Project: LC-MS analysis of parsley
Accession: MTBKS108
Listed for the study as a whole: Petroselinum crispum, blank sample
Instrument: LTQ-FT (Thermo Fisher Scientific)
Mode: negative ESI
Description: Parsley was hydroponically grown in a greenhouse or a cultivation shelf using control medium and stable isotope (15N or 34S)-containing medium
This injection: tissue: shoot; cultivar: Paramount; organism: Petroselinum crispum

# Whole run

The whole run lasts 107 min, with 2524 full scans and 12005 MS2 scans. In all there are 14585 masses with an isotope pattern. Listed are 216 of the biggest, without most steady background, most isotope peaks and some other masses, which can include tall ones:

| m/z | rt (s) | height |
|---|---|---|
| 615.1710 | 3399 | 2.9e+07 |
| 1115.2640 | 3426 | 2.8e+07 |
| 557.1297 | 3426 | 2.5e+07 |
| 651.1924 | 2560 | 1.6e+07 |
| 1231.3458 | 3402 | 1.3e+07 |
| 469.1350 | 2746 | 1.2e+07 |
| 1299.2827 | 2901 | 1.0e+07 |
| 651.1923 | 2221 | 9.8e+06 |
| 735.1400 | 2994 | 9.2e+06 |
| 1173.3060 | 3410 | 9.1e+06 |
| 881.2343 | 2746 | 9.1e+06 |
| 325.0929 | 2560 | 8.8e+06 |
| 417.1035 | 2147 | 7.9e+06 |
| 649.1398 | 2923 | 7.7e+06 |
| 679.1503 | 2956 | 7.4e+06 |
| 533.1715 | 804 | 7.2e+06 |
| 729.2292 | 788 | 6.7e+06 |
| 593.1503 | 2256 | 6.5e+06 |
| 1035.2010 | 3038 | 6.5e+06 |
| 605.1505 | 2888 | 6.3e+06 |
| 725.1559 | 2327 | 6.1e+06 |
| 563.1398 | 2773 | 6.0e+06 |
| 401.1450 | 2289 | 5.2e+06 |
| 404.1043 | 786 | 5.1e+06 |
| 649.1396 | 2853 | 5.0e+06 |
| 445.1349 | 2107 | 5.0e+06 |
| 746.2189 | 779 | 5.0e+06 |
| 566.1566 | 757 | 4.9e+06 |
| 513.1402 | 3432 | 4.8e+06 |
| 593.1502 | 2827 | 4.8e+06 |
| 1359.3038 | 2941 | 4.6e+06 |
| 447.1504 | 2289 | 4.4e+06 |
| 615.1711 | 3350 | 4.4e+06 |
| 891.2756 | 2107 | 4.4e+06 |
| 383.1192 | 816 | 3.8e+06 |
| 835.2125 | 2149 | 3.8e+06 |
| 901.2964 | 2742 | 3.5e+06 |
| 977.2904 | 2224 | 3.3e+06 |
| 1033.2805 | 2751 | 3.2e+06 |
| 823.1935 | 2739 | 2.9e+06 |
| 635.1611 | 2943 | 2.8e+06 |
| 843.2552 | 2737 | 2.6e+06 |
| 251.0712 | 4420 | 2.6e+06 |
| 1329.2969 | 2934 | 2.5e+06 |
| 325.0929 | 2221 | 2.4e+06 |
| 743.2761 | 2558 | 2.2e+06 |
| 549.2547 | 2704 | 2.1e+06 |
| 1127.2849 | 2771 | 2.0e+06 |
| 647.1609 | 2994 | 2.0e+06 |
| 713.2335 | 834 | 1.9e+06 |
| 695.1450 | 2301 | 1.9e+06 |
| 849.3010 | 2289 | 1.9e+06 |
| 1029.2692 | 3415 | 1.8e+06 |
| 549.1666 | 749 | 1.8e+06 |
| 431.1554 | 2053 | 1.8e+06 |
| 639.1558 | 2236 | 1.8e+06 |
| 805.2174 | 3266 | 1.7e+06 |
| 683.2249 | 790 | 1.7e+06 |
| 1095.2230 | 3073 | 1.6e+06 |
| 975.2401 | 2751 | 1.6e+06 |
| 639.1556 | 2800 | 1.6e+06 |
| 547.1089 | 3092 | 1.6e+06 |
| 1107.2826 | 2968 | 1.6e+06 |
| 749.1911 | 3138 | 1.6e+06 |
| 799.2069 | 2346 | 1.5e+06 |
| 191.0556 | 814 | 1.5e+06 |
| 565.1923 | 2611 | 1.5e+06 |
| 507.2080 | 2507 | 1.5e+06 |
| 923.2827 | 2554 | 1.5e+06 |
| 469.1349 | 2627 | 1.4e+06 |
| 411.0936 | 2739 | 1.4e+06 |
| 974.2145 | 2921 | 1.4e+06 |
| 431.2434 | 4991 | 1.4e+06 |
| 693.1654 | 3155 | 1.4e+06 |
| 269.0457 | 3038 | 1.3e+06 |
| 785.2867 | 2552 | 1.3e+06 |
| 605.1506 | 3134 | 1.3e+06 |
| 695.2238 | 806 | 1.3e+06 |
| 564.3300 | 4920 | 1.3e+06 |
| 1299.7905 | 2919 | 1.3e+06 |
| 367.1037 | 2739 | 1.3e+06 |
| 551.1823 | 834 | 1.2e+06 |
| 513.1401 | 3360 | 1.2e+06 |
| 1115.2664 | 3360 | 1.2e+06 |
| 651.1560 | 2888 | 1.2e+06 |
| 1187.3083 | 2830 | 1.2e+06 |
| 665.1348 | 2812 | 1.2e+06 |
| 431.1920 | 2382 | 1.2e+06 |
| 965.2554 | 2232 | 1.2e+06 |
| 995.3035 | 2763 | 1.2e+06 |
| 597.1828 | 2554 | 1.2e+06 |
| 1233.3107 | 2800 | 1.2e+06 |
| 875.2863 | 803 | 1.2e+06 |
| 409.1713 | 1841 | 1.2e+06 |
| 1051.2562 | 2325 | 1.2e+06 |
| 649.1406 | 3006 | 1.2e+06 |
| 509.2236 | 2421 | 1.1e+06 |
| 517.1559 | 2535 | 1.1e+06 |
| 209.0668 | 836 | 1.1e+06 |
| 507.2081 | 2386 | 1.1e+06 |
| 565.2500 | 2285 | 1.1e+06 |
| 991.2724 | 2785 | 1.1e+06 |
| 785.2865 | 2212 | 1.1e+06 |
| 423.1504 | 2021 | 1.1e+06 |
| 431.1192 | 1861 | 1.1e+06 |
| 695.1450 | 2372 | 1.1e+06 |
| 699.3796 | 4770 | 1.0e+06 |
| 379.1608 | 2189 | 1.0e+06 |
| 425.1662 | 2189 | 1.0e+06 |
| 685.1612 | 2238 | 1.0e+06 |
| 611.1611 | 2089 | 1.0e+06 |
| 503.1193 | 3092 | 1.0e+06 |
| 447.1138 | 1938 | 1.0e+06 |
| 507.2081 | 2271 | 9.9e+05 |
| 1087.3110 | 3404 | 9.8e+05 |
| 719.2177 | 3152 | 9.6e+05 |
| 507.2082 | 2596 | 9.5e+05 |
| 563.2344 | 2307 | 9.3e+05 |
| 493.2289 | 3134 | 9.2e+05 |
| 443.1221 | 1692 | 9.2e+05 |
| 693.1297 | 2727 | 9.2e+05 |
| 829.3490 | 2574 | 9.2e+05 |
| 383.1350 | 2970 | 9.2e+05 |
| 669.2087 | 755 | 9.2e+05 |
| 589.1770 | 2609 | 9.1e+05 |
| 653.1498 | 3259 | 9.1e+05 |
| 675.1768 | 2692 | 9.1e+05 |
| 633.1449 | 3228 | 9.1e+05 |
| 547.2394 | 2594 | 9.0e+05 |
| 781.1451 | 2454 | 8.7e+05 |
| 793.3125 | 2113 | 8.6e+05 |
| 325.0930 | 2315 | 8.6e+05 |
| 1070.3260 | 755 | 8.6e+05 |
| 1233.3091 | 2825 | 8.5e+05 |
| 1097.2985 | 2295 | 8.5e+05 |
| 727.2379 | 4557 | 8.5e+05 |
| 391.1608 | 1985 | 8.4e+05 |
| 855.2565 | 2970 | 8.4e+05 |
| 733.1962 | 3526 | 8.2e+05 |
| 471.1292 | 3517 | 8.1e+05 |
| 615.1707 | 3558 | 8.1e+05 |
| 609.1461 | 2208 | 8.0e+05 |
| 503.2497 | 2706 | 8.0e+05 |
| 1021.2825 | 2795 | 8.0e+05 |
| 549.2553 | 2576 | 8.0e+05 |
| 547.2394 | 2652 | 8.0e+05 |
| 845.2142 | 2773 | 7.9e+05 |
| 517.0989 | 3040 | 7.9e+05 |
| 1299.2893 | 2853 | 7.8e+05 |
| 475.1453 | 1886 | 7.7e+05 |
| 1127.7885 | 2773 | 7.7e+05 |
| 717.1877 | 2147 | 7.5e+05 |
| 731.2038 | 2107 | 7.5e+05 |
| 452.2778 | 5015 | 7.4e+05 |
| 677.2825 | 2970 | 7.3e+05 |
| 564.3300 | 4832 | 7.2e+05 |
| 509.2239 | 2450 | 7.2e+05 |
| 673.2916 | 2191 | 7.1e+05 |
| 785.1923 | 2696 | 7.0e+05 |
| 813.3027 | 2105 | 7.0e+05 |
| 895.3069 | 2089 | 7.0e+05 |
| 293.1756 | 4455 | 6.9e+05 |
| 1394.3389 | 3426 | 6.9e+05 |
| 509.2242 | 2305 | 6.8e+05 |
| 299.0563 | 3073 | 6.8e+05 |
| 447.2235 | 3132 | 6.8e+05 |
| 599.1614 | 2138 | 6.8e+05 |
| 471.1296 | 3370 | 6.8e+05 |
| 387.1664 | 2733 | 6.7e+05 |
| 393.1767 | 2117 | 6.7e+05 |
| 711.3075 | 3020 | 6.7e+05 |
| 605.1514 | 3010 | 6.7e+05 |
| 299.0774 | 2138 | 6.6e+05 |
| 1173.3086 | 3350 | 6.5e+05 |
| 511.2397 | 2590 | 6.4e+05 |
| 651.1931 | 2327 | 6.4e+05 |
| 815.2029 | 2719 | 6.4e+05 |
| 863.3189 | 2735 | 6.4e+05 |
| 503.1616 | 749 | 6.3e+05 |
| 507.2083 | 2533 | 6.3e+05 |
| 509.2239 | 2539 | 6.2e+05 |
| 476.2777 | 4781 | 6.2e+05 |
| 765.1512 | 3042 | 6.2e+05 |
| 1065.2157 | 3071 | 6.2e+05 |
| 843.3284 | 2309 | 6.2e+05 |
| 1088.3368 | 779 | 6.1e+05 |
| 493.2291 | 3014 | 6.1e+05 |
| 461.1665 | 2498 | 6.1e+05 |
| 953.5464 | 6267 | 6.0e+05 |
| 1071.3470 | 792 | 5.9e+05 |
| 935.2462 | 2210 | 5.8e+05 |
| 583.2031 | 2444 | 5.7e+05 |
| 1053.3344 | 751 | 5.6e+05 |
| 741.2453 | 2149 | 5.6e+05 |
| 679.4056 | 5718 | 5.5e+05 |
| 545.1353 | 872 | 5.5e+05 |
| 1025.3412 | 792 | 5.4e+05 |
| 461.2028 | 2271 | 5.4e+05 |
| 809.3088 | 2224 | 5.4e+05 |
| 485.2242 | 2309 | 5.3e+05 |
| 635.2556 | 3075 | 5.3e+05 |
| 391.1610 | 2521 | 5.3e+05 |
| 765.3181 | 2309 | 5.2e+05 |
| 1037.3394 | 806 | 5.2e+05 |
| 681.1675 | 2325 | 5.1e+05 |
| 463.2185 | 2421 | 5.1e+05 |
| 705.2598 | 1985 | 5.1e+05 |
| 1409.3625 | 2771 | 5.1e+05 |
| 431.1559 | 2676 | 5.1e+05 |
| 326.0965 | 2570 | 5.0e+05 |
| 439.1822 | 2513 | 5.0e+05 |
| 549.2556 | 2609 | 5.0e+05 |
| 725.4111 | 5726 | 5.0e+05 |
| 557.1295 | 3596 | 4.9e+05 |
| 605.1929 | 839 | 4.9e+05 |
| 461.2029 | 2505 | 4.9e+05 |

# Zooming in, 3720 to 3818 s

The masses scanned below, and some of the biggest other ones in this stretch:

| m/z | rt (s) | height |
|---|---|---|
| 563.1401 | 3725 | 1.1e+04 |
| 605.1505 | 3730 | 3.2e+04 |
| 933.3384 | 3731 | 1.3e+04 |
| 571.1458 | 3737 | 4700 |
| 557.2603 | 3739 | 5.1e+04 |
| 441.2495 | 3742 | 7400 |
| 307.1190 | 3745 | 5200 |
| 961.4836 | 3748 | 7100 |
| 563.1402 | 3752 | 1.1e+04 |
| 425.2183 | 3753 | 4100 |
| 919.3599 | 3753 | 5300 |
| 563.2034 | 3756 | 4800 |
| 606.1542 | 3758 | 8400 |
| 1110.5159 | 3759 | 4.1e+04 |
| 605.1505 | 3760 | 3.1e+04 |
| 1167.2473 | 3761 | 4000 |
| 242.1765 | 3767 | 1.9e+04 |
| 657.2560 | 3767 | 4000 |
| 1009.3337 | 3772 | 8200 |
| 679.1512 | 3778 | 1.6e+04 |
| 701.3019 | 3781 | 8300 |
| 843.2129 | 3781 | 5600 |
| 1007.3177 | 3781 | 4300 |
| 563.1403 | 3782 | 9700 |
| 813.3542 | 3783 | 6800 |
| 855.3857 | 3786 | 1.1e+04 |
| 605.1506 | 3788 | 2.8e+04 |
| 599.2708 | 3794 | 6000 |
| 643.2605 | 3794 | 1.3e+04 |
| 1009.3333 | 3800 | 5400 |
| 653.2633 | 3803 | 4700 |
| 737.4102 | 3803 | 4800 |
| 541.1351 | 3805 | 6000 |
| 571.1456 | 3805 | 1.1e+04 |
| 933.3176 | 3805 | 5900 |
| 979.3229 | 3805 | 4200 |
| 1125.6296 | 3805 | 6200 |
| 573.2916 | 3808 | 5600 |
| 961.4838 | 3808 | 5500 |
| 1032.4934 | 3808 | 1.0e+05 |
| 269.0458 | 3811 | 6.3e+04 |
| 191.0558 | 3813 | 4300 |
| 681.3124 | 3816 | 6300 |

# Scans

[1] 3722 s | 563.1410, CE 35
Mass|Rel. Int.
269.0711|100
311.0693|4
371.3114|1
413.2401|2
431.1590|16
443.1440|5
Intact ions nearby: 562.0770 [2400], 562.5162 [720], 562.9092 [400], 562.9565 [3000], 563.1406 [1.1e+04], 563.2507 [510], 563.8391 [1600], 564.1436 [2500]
Ion formula C26H27O14-; adduct and structure open. This scan alone may not settle the call. Some main peaks are unassigned, so the spectrum may be mixed.

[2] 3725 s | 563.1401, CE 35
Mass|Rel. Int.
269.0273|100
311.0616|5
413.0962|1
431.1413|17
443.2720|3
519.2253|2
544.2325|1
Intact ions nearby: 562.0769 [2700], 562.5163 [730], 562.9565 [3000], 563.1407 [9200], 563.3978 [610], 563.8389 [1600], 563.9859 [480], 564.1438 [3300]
Ion formula probably C26H27O14-. This scan alone may not settle the call. Some main peaks are unassigned, so the spectrum may be mixed.

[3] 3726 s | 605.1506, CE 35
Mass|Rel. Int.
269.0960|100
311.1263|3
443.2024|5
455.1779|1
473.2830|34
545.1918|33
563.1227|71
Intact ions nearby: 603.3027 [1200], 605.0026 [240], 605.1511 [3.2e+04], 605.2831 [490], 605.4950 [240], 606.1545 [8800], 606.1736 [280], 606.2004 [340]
Ion formula probably C28H29O15-. Some main peaks are unassigned, so the spectrum may be mixed.

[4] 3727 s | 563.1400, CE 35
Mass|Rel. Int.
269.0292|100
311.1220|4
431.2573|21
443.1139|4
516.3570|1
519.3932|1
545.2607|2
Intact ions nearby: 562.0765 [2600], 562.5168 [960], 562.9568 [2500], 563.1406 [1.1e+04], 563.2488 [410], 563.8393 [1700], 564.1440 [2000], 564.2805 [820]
[M-H]- of C26H28O14; a weak lead is Apiin, O=c1cc(-c2ccc(O)cc2)oc2cc(OC3OC(CO)C(O)C(O)C3OC3OCC(O)(CO)C3O)cc(O)c12 or something close to it.
Peak formulas, by exact mass: 269.0292 = C11H9O8-

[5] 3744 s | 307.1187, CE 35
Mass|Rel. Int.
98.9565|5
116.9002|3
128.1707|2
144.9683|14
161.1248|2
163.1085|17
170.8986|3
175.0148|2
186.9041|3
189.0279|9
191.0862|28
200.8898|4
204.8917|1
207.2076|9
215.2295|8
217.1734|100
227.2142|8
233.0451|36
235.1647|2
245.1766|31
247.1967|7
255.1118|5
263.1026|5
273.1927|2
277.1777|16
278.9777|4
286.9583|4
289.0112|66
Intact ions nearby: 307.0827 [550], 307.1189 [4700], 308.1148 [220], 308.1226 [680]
Ion formula probably C16H19O6-. Some main peaks are unassigned, so the spectrum may be mixed.

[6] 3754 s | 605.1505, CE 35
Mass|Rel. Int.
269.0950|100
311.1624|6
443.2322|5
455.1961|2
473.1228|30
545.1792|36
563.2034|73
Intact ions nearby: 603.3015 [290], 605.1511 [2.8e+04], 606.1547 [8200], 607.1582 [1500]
Ion formula probably C28H29O15-. This scan alone may not settle the call.

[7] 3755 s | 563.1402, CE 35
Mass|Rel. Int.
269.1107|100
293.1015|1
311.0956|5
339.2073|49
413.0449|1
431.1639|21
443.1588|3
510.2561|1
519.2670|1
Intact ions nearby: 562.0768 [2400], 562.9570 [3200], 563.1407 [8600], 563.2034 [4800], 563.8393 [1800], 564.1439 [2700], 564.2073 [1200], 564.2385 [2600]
Ion formula probably C26H27O14-. This scan alone may not settle the call. Some main peaks are unassigned, so the spectrum may be mixed. The spectrum may be mixed.

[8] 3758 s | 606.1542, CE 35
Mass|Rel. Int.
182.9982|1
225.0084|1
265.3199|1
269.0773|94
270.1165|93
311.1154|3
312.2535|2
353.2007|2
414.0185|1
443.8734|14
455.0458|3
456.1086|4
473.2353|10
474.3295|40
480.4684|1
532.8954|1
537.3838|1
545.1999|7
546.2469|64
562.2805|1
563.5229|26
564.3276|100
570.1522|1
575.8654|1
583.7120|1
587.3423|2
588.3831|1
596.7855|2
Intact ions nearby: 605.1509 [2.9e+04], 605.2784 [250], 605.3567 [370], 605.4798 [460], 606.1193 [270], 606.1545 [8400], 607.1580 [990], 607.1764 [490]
Ion formula probably C28H29O15-. What was isolated is the M+1 isotope of that ion.

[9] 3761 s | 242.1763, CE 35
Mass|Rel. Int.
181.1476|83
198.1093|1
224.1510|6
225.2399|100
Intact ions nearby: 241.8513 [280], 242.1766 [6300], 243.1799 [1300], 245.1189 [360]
Ion formula probably C13H24NO3-. This scan alone may not settle the call. Some main peaks are unassigned, so the spectrum may be mixed.

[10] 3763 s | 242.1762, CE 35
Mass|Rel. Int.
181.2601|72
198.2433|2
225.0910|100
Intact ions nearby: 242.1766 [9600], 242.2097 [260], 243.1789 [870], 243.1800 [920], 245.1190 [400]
Ion formula probably C13H24NO3-. This scan alone may not settle the call. Some main peaks are unassigned, so the spectrum may be mixed.

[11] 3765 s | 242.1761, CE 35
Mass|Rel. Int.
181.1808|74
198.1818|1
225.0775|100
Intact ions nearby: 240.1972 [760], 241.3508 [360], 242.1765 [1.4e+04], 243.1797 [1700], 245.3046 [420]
Ion formula probably C13H24NO3-. This scan alone may not settle the call. Some main peaks are unassigned, so the spectrum may be mixed.

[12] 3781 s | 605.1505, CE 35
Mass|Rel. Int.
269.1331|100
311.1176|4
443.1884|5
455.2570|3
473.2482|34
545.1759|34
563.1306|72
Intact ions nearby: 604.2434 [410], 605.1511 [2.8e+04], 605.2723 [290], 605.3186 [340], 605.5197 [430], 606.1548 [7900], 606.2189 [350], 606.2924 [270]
Ion formula probably C28H29O15-. This scan alone may not settle the call. Some main peaks are unassigned, so the spectrum may be mixed.

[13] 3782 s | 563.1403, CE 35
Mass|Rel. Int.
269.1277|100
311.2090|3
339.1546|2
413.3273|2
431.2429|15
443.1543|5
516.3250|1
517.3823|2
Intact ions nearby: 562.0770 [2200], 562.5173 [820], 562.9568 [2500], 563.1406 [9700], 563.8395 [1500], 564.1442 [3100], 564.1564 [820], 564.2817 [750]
Ion formula probably C26H27O14-. This scan alone may not settle the call. Some main peaks are unassigned, so the spectrum may be mixed.

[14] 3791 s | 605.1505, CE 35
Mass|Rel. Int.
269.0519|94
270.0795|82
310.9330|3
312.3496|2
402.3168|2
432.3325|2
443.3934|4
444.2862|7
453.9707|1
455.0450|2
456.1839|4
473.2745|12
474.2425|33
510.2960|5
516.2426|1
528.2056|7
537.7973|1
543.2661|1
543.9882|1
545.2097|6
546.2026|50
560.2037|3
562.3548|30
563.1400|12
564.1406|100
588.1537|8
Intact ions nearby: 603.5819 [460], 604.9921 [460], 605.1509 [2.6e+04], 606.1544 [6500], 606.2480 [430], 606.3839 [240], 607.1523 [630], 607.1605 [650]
Ion formula probably C28H29O15-. This scan alone may not settle the call. Some main peaks are unassigned, so the spectrum may be mixed.

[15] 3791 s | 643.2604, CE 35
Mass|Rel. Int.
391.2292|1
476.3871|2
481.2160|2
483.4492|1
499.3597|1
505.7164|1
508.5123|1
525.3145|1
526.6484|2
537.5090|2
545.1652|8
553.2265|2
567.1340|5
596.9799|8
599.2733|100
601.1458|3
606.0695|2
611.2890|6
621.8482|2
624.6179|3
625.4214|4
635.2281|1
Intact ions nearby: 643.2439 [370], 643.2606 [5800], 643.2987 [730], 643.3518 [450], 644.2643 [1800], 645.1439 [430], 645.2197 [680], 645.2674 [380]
Ranked ion formulas (unconfirmed): C30H43O15- 0.33.

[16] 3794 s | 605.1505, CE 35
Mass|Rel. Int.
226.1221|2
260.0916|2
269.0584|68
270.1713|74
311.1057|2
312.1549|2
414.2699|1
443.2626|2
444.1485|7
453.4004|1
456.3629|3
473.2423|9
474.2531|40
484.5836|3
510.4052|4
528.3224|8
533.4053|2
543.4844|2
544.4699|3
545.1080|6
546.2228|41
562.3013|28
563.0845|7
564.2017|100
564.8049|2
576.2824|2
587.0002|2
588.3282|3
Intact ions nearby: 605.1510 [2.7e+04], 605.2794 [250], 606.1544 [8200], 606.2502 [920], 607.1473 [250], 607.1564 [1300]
Ion formula probably C28H29O15-. This scan alone may not settle the call. Some main peaks are unassigned, so the spectrum may be mixed.

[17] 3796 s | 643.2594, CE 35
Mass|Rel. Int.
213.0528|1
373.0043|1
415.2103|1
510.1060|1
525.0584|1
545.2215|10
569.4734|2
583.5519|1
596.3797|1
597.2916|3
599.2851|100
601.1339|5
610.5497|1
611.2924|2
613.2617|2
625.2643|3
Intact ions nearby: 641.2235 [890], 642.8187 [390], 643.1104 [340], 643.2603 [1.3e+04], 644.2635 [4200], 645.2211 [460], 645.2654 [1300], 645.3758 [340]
Ranked ion formulas (unconfirmed): C35H39N4O6S- 0.11.

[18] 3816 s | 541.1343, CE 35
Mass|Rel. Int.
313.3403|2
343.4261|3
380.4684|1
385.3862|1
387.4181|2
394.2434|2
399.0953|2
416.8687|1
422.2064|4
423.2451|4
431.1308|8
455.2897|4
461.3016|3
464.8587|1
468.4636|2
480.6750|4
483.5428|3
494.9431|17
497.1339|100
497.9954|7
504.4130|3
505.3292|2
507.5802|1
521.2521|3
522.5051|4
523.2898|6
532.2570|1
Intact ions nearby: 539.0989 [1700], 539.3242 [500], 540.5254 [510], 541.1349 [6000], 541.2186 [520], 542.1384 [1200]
Ranked ion formulas (unconfirmed): C21H26N4O11P- 0.15.

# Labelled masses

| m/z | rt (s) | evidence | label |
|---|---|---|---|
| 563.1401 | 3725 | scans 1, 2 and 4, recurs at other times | tentatively Apiin or an isomer, C26H28O14 [M-H]- (perhaps background, or a peak's tail) |
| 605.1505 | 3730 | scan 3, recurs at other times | tentatively C28H29O15- (the spectrum may be mixed) (perhaps background, or a peak's tail) |
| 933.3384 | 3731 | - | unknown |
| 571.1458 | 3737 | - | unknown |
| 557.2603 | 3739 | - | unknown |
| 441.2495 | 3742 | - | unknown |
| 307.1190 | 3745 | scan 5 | tentatively C16H19O6- (the spectrum may be mixed) |
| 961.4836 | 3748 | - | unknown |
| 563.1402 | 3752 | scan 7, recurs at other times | tentatively C26H27O14- (the spectrum may be mixed) (perhaps background, or a peak's tail) |
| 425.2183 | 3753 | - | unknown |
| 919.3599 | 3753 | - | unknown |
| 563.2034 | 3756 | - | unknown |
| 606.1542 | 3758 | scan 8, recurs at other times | perhaps an isotope peak of C28H29O15- (perhaps background, or a peak's tail) |
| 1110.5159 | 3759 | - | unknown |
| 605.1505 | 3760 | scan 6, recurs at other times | tentatively C28H29O15- (perhaps background, or a peak's tail) |
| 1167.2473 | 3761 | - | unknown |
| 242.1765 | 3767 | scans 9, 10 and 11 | tentatively C13H24NO3- (the spectrum may be mixed) |
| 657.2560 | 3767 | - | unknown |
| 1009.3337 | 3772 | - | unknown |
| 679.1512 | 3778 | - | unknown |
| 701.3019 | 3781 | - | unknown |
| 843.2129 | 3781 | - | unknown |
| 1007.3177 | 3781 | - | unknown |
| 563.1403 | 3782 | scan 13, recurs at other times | tentatively C26H27O14- (the spectrum may be mixed) (perhaps background, or a peak's tail) |
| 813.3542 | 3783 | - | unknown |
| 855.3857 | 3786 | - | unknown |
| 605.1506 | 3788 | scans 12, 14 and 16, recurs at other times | tentatively C28H29O15- (the spectrum may be mixed) (perhaps background, or a peak's tail) |
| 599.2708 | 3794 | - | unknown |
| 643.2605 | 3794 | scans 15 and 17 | unknown |
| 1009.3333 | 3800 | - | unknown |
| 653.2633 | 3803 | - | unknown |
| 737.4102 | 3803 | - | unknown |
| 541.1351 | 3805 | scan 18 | unknown |
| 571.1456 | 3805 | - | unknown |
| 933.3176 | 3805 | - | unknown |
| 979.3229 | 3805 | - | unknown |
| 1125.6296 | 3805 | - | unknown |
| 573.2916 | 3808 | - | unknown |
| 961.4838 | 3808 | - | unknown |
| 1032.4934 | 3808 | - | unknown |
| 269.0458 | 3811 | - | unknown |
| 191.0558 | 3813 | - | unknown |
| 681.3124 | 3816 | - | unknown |